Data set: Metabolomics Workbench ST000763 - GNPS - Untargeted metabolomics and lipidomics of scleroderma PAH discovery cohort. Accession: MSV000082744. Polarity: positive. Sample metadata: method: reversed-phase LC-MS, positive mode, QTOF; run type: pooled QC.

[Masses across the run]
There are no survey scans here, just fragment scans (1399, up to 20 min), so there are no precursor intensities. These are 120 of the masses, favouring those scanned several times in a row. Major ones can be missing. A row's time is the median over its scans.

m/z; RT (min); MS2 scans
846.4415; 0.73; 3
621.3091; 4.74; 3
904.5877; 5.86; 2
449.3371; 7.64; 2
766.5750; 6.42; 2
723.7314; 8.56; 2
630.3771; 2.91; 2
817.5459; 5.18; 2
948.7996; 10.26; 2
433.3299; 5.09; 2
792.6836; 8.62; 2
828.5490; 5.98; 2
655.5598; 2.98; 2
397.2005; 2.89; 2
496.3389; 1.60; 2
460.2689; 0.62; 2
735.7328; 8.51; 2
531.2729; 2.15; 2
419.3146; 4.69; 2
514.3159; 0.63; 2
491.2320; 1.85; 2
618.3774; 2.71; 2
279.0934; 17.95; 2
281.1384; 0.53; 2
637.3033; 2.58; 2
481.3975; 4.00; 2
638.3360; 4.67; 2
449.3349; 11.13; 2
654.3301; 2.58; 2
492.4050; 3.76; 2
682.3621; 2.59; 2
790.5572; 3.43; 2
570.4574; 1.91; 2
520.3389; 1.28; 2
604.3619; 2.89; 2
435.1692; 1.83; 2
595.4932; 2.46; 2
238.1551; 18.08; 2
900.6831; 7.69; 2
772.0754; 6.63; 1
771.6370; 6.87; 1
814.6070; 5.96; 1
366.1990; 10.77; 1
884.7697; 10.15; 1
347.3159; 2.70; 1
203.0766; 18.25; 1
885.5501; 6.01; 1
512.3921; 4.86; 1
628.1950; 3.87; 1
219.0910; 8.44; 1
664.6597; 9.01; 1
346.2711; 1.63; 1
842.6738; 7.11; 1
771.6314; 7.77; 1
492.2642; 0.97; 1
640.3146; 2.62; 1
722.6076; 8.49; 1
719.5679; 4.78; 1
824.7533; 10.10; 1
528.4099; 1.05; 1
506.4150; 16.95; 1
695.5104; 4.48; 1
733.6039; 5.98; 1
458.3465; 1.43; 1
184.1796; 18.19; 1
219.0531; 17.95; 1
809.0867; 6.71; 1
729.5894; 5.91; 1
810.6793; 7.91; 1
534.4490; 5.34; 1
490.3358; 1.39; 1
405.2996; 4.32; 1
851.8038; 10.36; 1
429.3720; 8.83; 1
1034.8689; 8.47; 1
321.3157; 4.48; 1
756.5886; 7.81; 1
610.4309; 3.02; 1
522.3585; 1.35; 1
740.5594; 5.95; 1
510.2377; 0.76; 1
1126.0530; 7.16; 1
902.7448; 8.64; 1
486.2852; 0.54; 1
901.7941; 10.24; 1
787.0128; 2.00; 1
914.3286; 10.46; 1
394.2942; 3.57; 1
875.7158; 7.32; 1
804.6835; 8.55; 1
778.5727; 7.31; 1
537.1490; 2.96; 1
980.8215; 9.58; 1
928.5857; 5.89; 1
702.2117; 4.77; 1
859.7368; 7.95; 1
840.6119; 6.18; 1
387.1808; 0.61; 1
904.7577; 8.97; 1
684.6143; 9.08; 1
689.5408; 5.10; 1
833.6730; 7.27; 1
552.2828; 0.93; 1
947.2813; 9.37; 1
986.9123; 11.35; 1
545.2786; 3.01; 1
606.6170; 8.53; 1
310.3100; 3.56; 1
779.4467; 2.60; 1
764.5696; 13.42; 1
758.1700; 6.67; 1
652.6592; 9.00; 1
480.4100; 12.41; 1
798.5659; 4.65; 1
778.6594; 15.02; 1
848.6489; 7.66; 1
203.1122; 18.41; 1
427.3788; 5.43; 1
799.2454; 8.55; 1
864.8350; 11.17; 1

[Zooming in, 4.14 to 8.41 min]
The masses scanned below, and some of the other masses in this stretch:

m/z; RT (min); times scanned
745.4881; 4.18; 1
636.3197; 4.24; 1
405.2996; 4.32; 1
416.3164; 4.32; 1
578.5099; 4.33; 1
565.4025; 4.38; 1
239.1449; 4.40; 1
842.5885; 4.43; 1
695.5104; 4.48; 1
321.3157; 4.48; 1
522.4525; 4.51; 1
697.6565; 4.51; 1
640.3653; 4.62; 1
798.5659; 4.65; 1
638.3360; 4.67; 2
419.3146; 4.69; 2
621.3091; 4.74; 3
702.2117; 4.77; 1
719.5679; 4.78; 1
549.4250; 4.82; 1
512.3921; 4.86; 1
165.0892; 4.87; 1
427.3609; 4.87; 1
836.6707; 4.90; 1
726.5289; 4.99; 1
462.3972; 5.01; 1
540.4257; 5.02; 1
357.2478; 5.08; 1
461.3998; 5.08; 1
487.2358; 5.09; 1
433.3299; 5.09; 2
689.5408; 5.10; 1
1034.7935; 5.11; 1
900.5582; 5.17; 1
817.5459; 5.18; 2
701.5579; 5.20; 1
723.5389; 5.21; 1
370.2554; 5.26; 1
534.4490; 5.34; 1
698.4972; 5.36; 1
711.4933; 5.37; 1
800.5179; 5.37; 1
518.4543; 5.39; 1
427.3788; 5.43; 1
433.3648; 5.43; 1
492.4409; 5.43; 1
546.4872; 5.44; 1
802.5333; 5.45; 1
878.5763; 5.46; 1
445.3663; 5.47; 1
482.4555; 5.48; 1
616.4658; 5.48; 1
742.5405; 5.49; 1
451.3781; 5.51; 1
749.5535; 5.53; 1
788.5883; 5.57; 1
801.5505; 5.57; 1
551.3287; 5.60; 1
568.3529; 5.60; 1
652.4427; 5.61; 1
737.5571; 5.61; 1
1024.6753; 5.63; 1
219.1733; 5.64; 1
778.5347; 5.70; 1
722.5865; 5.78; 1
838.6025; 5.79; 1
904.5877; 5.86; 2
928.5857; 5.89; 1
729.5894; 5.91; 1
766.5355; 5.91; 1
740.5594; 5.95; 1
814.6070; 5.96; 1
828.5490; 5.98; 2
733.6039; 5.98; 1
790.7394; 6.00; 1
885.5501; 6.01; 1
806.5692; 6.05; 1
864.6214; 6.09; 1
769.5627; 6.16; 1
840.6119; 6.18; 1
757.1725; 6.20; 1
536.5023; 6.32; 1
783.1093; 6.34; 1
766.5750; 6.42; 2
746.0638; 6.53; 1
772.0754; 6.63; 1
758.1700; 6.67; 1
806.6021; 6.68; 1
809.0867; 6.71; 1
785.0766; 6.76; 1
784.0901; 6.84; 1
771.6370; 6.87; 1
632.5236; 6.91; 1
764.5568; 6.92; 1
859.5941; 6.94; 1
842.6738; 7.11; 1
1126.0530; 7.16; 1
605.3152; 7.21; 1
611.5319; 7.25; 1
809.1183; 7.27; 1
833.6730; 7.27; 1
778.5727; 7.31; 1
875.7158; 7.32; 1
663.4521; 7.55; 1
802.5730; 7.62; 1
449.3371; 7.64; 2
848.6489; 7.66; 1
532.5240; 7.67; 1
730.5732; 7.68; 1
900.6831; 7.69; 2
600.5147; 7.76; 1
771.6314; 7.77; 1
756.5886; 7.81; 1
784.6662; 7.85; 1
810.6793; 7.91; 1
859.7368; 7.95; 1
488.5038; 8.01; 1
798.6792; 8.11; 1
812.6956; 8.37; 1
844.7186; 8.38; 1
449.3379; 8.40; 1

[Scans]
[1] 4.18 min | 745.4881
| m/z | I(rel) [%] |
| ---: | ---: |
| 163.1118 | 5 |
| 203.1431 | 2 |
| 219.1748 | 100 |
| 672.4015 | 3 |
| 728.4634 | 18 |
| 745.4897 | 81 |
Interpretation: Tentatively CC(C)(C)c1cc(Cn2c(=O)n(Cc3cc(C(C)(C)C)c(O)c(C(C)(C)C)c3)c(=O)n(Cc3cc(C(C)(C)C)c(O)c(C(C)(C)C)c3)c2=O)ccc1O (C44H61N3O6, [M+NH4]+). Class: Benzene and substituted derivatives.
Peaks: 745.4897 C44H65N4O6+ precursor | 728.4634 C44H62N3O6+ loss of NH3 | 219.1748 C15H23O+ | 163.1118 C11H15O+
Ranked candidates for C44H61N3O6 [M+NH4]+: CC(C)(C)c1cc(Cn2c(=O)n(Cc3cc(C(C)(C)C)c(O)c(C(C)(C)C)c3)c(=O)n(Cc3cc(C(C)(C)C)c(O)c(C(C)(C)C)c3)c2=O)ccc1O (0.67) | other (0.33)

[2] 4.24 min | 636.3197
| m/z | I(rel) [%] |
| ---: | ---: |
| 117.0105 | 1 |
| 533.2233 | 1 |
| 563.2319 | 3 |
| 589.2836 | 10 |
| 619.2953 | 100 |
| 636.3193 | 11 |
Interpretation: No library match. Candidate ion formulas, none certain: C33H50NO9S+, score 0.32. Mass differences fit NH3 to 619.2953.

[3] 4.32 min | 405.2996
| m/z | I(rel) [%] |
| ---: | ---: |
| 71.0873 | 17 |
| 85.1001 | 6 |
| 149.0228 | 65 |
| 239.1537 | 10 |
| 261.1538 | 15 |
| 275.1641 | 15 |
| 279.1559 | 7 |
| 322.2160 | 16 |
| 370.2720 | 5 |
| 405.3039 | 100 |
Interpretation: Composition C25H41O4+; not identified further. This scan alone may not settle the call.

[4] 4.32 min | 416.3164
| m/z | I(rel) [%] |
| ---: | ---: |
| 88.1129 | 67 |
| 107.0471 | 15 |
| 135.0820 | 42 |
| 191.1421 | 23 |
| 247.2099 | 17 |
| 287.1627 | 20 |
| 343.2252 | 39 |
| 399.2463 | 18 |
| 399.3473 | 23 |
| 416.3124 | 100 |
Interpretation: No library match. Formula: undetermined. By mass alone: 88.1129 C5H14N+.

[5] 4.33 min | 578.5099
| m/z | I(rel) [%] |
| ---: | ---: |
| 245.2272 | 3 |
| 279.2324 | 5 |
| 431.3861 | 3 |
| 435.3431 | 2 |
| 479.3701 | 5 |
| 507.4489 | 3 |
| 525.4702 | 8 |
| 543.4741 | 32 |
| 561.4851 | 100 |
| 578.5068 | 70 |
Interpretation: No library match. Candidate ion formulas, none certain: C31H68N3O6+, score 0.13. Mass differences fit NH3 to 561.4851, H2O + NH3 to 543.4741.

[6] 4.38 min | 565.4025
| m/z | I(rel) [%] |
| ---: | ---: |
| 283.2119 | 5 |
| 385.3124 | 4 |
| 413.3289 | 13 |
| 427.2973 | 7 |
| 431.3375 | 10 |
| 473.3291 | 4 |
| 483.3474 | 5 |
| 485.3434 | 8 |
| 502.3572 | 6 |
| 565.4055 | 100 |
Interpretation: Ion formula probably C40H53O2+. This scan alone may not settle the call.

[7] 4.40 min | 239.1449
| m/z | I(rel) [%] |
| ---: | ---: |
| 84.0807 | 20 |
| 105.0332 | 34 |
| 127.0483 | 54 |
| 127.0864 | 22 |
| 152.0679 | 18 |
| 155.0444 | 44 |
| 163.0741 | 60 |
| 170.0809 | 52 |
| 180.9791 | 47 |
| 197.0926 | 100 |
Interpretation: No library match. Formula: undetermined.

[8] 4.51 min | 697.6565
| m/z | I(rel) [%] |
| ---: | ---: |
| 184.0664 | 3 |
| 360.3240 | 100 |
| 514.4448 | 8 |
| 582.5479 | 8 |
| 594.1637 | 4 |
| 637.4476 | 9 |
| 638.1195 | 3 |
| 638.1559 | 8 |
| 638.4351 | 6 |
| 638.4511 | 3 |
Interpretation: Composition C44H86N2NaO2+; not identified further. This ion alone may not settle the call.
Peaks: 360.3240 C22H43NNaO+

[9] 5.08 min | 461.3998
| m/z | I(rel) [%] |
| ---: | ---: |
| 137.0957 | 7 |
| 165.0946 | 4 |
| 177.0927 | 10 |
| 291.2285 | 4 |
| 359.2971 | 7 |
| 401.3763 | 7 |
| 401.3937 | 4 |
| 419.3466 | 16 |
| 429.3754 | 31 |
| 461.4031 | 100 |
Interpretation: Composition C30H53O3+; not identified further. This scan alone may not settle the call.

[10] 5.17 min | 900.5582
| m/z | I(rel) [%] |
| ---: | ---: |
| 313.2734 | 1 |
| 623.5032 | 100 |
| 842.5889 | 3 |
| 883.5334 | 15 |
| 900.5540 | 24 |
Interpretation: Ion C47H83NO13P+, likely [M+NH4]+ of C47H79O13P; structure open.
Peaks: 900.5540 C47H83NO13P+ precursor | 883.5334 C47H80O13P+ loss of NH3

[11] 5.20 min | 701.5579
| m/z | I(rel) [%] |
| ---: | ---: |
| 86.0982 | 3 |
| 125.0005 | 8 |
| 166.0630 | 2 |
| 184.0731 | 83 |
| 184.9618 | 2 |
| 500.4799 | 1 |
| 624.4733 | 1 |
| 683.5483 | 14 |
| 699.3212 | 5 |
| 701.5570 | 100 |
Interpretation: Level 3: SM 34:2;O2 | C39H77N2O6P | [M+H]+.
Peaks: 701.5570 C39H78N2O6P+ precursor | 683.5483 C39H76N2O5P+ loss of H2O | 184.0731 C5H15NO4P+ | 125.0005 C2H6O4P+

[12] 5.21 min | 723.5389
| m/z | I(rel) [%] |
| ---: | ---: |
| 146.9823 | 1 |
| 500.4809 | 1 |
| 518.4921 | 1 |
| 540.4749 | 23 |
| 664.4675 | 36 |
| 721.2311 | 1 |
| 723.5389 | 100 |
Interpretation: Elutes with scan 11, and the two masses fit one molecule, C39H77N2O6P, as [M+H]+ there and [M+Na]+ here. A weak lead: SM 34:2;O2, C39H77N2O6P, [M+Na]+.
Peaks: 723.5389 C39H77N2NaO6P+ precursor | 664.4675 C36H68NNaO6P+ loss of C3H9N | 540.4749 C34H63NNaO2+ loss of C5H14NO4P

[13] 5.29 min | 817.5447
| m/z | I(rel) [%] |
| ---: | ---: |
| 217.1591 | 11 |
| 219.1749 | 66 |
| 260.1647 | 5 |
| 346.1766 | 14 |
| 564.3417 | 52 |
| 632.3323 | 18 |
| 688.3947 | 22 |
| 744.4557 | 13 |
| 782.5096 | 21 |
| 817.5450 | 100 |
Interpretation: Ion C48H73N4O7+, likely [M+NH4]+ of C48H69N3O7; structure open.
Peaks: 817.5450 C48H73N4O7+ precursor | 782.5096 C48H68N3O6+ loss of H2O + NH3 | 688.3947 C40H54N3O7+ loss of C8H19N | 632.3323 C36H46N3O7+ loss of C12H27N | 346.1766 C18H24N3O4+ | 260.1647 C16H22NO2+ | 219.1749 C15H23O+ | 217.1591 C15H21O+
Ranked candidates for C48H69N3O7 [M+NH4]+: CC(C)(C)c1cc(Cn2c(=O)n(Cc3cc(C(C)(C)C)c(O)c(C(C)(C)C)c3)c(=O)n(C(O)c3cc(C(C)(C)C)c(O)c(C(C)(C)C)c3)c2=O)cc(C(C)(C)C)c1O (in silico) (0.12) | CC(C)(C)c1cc(Cn2c(=O)n(Cc3cc(C(C)(C)C)c(O)c(C(C)(C)C)c3)c(=O)n(Cc3cc(C(C)(C)C)c(O)c(C(C)(C)CO)c3)c2=O)cc(C(C)(C)C)c1O (in silico) (0.04) | other (0.84)

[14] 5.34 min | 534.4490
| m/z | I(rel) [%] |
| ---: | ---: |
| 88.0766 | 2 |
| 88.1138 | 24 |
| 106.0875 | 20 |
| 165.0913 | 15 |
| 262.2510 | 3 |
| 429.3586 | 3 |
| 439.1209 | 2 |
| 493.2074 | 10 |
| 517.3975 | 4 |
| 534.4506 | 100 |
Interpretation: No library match. Formula: undetermined. By mass alone: 106.0875 C4H12NO2+, 88.0766 C4H10NO+.

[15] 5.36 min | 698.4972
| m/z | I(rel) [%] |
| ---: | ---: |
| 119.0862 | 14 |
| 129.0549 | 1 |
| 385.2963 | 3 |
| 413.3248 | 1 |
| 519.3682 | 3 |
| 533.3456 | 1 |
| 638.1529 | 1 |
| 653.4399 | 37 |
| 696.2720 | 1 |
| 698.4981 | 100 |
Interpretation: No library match. Formula: undetermined. Mass differences fit C2H7N to 653.4399. By mass alone: 119.0862 C9H11+.

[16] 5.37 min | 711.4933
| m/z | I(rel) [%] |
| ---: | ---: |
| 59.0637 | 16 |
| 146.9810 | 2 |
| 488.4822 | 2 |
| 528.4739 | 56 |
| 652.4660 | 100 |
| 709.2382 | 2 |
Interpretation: Ion formula probably C42H67N2O7+. This ion alone may not settle the call.

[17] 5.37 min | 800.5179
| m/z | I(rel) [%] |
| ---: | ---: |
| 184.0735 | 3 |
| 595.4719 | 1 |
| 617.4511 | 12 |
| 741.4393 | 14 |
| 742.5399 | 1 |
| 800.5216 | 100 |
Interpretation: Ion formula probably C44H76NNaO8P+.

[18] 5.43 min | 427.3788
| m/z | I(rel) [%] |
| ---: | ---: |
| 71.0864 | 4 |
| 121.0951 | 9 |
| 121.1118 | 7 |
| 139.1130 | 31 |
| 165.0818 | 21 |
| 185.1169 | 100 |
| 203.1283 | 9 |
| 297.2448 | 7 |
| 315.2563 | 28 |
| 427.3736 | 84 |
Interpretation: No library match. Candidate ion formulas, none certain: C26H51O4+, score 0.81. The first would be C26H50O4 as [M+H]+. Assuming C26H51O4+: fragments: 297.2448 C18H33O3+, 203.1283 C10H19O4+, 185.1169 C10H17O3+, 139.1130 C9H15O+.

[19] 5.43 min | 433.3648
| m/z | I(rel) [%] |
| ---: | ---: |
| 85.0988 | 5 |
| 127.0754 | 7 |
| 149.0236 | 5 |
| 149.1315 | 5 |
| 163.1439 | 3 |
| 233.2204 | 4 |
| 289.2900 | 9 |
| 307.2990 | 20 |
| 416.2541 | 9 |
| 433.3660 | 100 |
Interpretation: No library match. Formula: undetermined. By mass alone: 163.1439 C7H19N2O2+.

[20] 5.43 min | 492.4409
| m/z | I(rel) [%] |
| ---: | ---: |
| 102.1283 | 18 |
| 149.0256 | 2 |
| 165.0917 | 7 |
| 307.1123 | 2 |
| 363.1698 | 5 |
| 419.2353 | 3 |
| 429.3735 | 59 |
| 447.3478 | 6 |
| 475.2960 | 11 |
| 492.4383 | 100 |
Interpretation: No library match. Candidate ion formulas, none certain: C31H58NO3+, score 0.66. Assuming C31H58NO3+: fragments: 429.3735 C29H49O2+, 165.0917 C10H13O2+, 102.1283 C6H16N+.

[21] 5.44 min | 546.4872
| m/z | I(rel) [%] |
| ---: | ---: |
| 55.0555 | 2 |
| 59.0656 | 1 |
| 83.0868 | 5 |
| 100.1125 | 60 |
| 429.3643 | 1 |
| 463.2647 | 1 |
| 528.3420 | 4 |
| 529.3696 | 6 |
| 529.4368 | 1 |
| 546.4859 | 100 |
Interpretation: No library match. Candidate ion formulas, none certain: C35H64NO3+, score 0.27. By mass alone: 100.1125 C6H14N+.

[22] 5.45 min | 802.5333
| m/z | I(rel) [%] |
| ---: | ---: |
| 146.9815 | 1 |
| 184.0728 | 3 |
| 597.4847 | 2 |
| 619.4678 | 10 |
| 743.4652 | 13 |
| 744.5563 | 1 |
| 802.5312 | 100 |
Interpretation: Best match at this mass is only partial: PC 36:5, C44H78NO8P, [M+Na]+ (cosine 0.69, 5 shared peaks). Formula: undetermined. Mass differences fit C3H9N to 743.4652.

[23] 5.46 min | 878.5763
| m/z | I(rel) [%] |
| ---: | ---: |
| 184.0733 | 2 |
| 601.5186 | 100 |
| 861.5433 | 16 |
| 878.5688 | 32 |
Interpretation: Ion C45H85NO13P+, likely [M+NH4]+ of C45H81O13P; structure open.
Peaks: 878.5688 C45H85NO13P+ precursor | 601.5186 C39H69O4+

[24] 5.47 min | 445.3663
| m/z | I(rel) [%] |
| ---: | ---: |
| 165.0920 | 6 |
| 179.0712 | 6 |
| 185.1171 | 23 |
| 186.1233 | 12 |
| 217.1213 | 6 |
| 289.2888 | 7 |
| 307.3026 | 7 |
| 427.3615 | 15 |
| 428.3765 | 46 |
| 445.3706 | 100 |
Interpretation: Composition C29H49O3+; not identified further. This scan alone may not settle the call.

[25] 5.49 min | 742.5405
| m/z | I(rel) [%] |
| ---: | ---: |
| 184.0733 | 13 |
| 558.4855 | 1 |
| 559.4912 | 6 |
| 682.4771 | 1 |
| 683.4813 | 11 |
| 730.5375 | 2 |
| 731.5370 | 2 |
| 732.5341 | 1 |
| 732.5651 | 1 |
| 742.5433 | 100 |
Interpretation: Ion formula probably C41H77NO8P+. This scan alone may not settle the call.
Peaks: 742.5433 C41H77NO8P+ precursor | 559.4912 C40H63O+ | 184.0733 C5H15NO4P+

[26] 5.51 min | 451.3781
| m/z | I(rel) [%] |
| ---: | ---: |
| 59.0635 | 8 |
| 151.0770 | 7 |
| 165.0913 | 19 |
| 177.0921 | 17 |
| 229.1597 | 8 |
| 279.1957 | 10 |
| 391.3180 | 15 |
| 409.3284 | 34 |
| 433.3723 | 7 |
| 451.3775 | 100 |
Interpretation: Ion formula probably C28H51O4+. This scan alone may not settle the call.

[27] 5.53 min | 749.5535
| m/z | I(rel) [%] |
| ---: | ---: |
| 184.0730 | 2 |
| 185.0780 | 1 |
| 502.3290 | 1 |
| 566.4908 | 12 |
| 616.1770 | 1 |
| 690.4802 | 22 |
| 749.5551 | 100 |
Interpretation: Composition C41H79N2NaO6P+; not identified further.

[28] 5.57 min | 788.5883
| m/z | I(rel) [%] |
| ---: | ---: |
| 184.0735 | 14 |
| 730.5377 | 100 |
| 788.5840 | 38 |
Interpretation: Ion formula probably C42H83N3O8P+.
Peaks: 730.5377 C40H77NO8P+ loss of C2H6N2 | 184.0735 C5H15NO4P+
Ranked candidates for C42H82N3O8P [M+H]+: CCCCCCCCCCCCCCCC(=O)OCC(COP(=O)([O-])OCC[N+](C)(C)C)OC(=O)CCCCCCCCCCCCC1(CCCC)N=N1 (0.14) | CCCCCCCCCCCCCCCCCC(=O)OCC(COP(=O)([O-])OCC[N+](C)(C)C)OC(=O)CCCCCCCCCCC1(CCCC)N=N1 (0.05) | CCCCCCCCCCCCCCCCCC(=O)OCC(COP(=O)([O-])OCC[N+](C)(C)C)OC(=O)CCCCC1(CCCCCCCCCC)N=N1 (0.03) | other (0.78)

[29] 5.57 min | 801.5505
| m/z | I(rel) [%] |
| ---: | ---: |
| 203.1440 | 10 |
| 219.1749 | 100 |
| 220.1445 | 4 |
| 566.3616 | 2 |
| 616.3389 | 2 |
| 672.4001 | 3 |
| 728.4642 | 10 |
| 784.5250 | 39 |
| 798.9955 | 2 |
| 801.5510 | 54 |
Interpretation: Tentatively Irganox 3114, CC(C)(C)c1cc(Cn2c(=O)n(Cc3cc(C(C)(C)C)c(O)c(C(C)(C)C)c3)c(=O)n(Cc3cc(C(C)(C)C)c(O)c(C(C)(C)C)c3)c2=O)cc(C(C)(C)C)c1O (C48H69N3O6, [M+NH4]+). Class: Benzene and substituted derivatives.
Peaks: 801.5510 C48H73N4O6+ precursor | 784.5250 C48H70N3O6+ loss of NH3 | 728.4642 C44H62N3O6+ loss of C4H11N | 219.1749 C15H23O+ | 203.1440 C14H19O+
Ranked candidates for C48H69N3O6 [M+NH4]+: Irganox 3114, CC(C)(C)c1cc(Cn2c(=O)n(Cc3cc(C(C)(C)C)c(O)c(C(C)(C)C)c3)c(=O)n(Cc3cc(C(C)(C)C)c(O)c(C(C)(C)C)c3)c2=O)cc(C(C)(C)C)c1O (0.66) | other (0.34)

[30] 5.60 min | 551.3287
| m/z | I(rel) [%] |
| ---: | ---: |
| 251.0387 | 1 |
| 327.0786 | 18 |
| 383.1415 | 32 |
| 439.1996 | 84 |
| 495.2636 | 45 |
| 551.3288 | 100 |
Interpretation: Ion formula probably C34H48O4P+. This ion alone may not settle the call.

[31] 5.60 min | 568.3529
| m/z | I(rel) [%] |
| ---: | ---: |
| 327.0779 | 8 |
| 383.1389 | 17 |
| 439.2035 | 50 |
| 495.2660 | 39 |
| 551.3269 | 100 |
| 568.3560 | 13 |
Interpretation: Ion C34H51NO4P+, likely [M+NH4]+ of C34H47O4P; structure open.

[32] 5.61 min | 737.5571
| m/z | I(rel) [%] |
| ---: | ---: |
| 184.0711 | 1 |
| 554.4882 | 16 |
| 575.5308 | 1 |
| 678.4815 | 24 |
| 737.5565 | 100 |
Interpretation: Composition C40H79N2NaO6P+; not identified further.

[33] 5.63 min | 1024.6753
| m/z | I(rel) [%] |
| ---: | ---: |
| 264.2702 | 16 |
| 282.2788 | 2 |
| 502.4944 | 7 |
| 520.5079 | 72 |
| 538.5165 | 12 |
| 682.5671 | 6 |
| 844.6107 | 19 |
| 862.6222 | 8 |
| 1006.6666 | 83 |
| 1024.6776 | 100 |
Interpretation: Ion C52H98NO18+, likely [M+H]+ of C52H97NO18; structure open. Class: Sphingolipids.
Peaks: 1024.6776 C52H98NO18+ precursor | 1006.6666 C52H96NO17+ loss of H2O | 682.5671 C40H76NO7+ | 264.2702 C18H34N+
Ranked candidates for C52H97NO18 [M+H]+: CCCCCCCCCCCCCC=CC(O)C(COC1OC(CO)C(OC2OC(CO)C(OC3OC(CO)C(O)C(O)C3O)C(O)C2O)C(O)C1O)NC(=O)CCCCCCCCCCCCCCC (0.27) | iGb3Cer d18:1/16:0, CCCCCCCCCCCCCC=CC(O)C(COC1OC(CO)C(OC2OC(CO)C(O)C(OC3OC(CO)C(O)C(O)C3O)C2O)C(O)C1O)NC(=O)CCCCCCCCCCCCCCC (0.07) | CCCCCCCCCCCCCC=CC(O)C(COC1OC(COC2OC(COC3OC(CO)C(O)C(O)C3O)C(O)C(O)C2O)C(O)C(O)C1O)NC(=O)CCCCCCCCCCCCCCC (0.04) | other (0.62)

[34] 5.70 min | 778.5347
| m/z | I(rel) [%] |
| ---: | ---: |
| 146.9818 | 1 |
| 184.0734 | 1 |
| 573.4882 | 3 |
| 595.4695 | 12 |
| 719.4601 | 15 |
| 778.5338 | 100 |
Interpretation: Ion formula probably C42H78NNaO8P+.
Peaks: 778.5338 C42H78NNaO8P+ precursor | 146.9818 C2H5NaO4P+

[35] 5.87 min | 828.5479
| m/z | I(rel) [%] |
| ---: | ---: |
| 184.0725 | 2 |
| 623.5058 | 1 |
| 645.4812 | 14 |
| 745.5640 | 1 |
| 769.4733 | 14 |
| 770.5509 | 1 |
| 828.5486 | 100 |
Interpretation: Composition C46H80NNaO8P+; not identified further.

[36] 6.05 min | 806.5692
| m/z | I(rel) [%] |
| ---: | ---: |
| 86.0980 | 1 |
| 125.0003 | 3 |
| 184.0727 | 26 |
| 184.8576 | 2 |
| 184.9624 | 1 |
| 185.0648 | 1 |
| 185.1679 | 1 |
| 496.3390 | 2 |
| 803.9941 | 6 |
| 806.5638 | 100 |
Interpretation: Fragments are those of a phosphatidylcholine. Mass fits PC 38:6, C46H80NO8P, as [M+H]+.
Peaks: 806.5638 C46H81NO8P+ precursor | 496.3390 C24H51NO7P+ | 125.0003 C2H6O4P+

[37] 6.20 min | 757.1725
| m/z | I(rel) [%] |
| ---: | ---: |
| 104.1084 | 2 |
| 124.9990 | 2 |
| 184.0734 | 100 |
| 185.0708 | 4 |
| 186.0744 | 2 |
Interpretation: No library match. Candidate ion formulas, none certain: C22H37N4O25+, score 0.09.

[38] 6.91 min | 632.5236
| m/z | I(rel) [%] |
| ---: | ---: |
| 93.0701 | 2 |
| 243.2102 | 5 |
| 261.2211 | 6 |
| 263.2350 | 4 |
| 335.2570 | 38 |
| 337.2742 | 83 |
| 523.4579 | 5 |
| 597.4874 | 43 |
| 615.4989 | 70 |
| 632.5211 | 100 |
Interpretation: C37H71NNaO5+ fits the precursor's mass; [M+Na]+ of C37H71NO5. Structure not assigned.
Peaks: 632.5211 C37H71NNaO5+ precursor | 615.4989 C37H68NaO5+ loss of NH3 | 335.2570 C19H36NaO3+ | 263.2350 C16H32NaO+

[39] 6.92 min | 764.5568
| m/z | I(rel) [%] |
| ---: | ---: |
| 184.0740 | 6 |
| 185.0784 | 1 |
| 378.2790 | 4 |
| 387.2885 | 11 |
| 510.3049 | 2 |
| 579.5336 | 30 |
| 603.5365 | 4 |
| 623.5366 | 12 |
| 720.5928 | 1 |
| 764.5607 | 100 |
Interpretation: Composition C44H79NO7P+; not identified further. Class: Glycerophospholipids.
Peaks: 764.5607 C44H79NO7P+ precursor | 603.5365 C39H71O4+ loss of C5H8NO3P | 579.5336 C37H71O4+ loss of C7H8NO3P | 387.2885 C25H39O3+ | 184.0740 C5H15NO4P+

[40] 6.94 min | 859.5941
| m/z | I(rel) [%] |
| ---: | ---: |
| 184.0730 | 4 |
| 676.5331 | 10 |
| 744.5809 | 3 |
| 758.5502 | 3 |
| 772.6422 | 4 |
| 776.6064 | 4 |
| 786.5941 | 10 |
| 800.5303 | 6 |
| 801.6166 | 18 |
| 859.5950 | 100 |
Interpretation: Ion formula probably C49H84N2O8P+. This ion alone may not settle the call.

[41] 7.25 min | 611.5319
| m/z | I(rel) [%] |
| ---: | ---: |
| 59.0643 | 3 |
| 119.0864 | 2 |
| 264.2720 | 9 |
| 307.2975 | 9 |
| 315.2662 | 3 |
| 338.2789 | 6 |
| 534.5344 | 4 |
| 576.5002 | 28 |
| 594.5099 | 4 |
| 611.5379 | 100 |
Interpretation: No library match. Formula: undetermined. Mass differences fit NH3 to 594.5099. By mass alone: 119.0864 C9H11+.

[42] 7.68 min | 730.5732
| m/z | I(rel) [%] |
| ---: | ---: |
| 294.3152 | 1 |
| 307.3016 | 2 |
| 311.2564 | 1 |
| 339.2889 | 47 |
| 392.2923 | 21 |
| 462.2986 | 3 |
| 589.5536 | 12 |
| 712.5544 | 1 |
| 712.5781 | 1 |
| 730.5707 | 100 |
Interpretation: Level 3: C41H80NO7P | [M+H]+ | PE O-36:2 or isomer.
Peaks: 730.5707 C41H81NO7P+ precursor | 462.2986 C23H45NO6P+ | 392.2923 C20H43NO4P+ | 339.2889 C21H39O3+ | 294.3152 C20H40N+

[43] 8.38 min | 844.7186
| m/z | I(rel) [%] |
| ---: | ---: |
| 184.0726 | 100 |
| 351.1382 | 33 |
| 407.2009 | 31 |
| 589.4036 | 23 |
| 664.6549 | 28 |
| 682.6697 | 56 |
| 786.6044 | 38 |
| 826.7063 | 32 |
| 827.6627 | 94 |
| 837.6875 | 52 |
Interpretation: Level 3: PC O-41:1 | C49H98NO7P | [M+H]+. Only the total of carbons and double bonds is known.
Peaks: 826.7063 C49H97NO6P+ loss of H2O | 682.6697 C43H88NO4+ loss of C6H11O3P

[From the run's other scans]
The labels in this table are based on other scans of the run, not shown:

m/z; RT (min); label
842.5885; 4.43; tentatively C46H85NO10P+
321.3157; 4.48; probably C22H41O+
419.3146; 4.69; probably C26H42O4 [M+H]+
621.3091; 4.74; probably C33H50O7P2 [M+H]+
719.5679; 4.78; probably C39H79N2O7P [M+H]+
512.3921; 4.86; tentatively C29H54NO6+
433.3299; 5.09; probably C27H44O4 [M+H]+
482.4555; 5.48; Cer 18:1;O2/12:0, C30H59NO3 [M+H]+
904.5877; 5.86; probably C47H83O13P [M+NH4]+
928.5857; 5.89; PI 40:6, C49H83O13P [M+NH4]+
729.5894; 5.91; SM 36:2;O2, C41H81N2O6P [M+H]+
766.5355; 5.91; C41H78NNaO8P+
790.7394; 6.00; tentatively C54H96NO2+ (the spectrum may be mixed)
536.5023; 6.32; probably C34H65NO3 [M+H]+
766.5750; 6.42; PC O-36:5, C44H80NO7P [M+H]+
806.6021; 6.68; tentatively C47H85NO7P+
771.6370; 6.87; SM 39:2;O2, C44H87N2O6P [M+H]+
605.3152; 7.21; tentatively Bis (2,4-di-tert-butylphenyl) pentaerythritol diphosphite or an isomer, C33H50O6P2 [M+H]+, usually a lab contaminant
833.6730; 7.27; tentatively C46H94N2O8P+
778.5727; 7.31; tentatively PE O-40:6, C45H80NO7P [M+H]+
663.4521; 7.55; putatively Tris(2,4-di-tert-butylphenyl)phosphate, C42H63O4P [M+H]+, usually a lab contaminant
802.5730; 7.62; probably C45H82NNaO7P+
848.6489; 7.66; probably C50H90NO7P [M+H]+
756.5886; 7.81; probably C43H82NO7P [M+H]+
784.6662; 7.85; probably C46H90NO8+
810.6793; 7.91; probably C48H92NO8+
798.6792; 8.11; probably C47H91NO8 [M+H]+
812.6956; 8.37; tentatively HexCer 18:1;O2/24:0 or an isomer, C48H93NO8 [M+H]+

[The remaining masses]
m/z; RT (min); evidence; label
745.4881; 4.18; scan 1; tentatively CC(C)(C)c1cc(Cn2c(=O)n(Cc3cc(C(C)(C)C)c(O)c(C(C)(C)C)c3)c(=O)n(Cc3cc(C(C)(C)C)c(O)c(C(C)(C)C)c3)c2=O)ccc1O, C44H61N3O6 [M+NH4]+, usually a lab contaminant
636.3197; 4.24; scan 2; unlabelled
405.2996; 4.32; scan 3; probably C25H41O4+
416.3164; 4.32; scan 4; unlabelled
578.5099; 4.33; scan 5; unlabelled
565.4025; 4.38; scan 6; tentatively C40H53O2+
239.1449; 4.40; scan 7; unlabelled
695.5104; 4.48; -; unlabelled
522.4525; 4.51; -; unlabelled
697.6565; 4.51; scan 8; probably C44H86N2NaO2+
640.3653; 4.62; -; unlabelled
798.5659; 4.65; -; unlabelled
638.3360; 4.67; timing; probably [M+NH4]+ of the molecule that gives 621.3091 (C33H50O7P2)
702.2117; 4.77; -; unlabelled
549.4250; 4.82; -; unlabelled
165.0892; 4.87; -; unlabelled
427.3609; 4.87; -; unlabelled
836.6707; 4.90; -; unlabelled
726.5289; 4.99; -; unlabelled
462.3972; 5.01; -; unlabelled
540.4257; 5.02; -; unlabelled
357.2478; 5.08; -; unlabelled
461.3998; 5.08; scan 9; probably C30H53O3+
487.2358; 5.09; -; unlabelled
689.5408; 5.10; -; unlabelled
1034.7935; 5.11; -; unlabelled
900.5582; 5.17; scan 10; probably C47H79O13P [M+NH4]+
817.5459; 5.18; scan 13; probably C48H69N3O7 [M+NH4]+
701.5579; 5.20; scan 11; SM 34:2;O2, C39H77N2O6P [M+H]+
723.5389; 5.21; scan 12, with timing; probably [M+Na]+ of the molecule that gives 701.5579 (SM 34:2;O2)
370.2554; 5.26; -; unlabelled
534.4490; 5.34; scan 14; unlabelled
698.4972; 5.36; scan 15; unlabelled
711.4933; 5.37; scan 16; tentatively C42H67N2O7+
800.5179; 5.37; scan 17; tentatively C44H76NNaO8P+
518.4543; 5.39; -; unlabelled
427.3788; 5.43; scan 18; unlabelled
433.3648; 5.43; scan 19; unlabelled
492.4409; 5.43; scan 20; unlabelled
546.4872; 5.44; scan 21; unlabelled
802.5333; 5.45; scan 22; unlabelled
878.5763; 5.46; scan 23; probably C45H81O13P [M+NH4]+
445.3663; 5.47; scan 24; probably C29H49O3+
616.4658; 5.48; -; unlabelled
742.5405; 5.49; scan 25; tentatively C41H77NO8P+
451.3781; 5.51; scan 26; tentatively C28H51O4+
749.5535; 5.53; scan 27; probably C41H79N2NaO6P+
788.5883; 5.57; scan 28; tentatively C42H83N3O8P+
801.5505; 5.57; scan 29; tentatively Irganox 3114, C48H69N3O6 [M+NH4]+, usually a lab contaminant
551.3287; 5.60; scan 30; tentatively C34H48O4P+
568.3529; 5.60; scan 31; probably C34H47O4P [M+NH4]+
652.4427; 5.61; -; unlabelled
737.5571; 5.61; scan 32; probably C40H79N2NaO6P+
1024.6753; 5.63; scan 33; probably C52H97NO18 [M+H]+
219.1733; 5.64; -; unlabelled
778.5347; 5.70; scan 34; tentatively C42H78NNaO8P+
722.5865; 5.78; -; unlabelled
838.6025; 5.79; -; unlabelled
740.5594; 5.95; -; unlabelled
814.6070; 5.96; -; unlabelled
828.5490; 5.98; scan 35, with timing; probably [M+Na]+ of the molecule that gives 806.5692 (PC 38:6)
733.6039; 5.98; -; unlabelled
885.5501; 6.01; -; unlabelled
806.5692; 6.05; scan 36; PC 38:6, C46H80NO8P [M+H]+
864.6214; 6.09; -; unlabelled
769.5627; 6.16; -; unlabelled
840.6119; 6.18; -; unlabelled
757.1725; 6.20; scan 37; unlabelled
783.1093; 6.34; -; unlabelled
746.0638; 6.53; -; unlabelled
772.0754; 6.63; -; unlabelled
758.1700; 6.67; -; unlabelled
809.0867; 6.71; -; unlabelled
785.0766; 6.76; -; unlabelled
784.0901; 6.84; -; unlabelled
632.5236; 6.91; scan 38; probably C37H71NO5 [M+Na]+
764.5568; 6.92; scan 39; C44H79NO7P+
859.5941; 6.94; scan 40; tentatively C49H84N2O8P+
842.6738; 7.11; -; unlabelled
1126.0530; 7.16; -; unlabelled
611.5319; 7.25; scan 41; unlabelled
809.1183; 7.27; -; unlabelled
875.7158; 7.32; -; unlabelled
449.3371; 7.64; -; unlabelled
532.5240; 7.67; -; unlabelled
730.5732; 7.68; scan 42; tentatively PE O-36:2 or an isomer, C41H80NO7P [M+H]+
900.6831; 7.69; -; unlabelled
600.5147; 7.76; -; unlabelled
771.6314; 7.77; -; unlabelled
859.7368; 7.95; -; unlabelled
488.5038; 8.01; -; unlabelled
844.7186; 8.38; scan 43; PC O-41:1, C49H98NO7P [M+H]+
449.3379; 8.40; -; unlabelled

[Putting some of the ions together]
- At 4.74 min, 2 masses probably come from one molecule, C33H50O7P2: 621.3091 [M+H]+ and 638.3360 [M+NH4]+.
- At 5.20 min, 2 masses probably come from one molecule, SM 34:2;O2 (C39H77N2O6P): 701.5579 [M+H]+ and 723.5389 [M+Na]+.
- At 6.05 min, 2 masses probably come from one molecule, PC 38:6 (C46H80NO8P): 806.5692 [M+H]+ and 828.5490 [M+Na]+.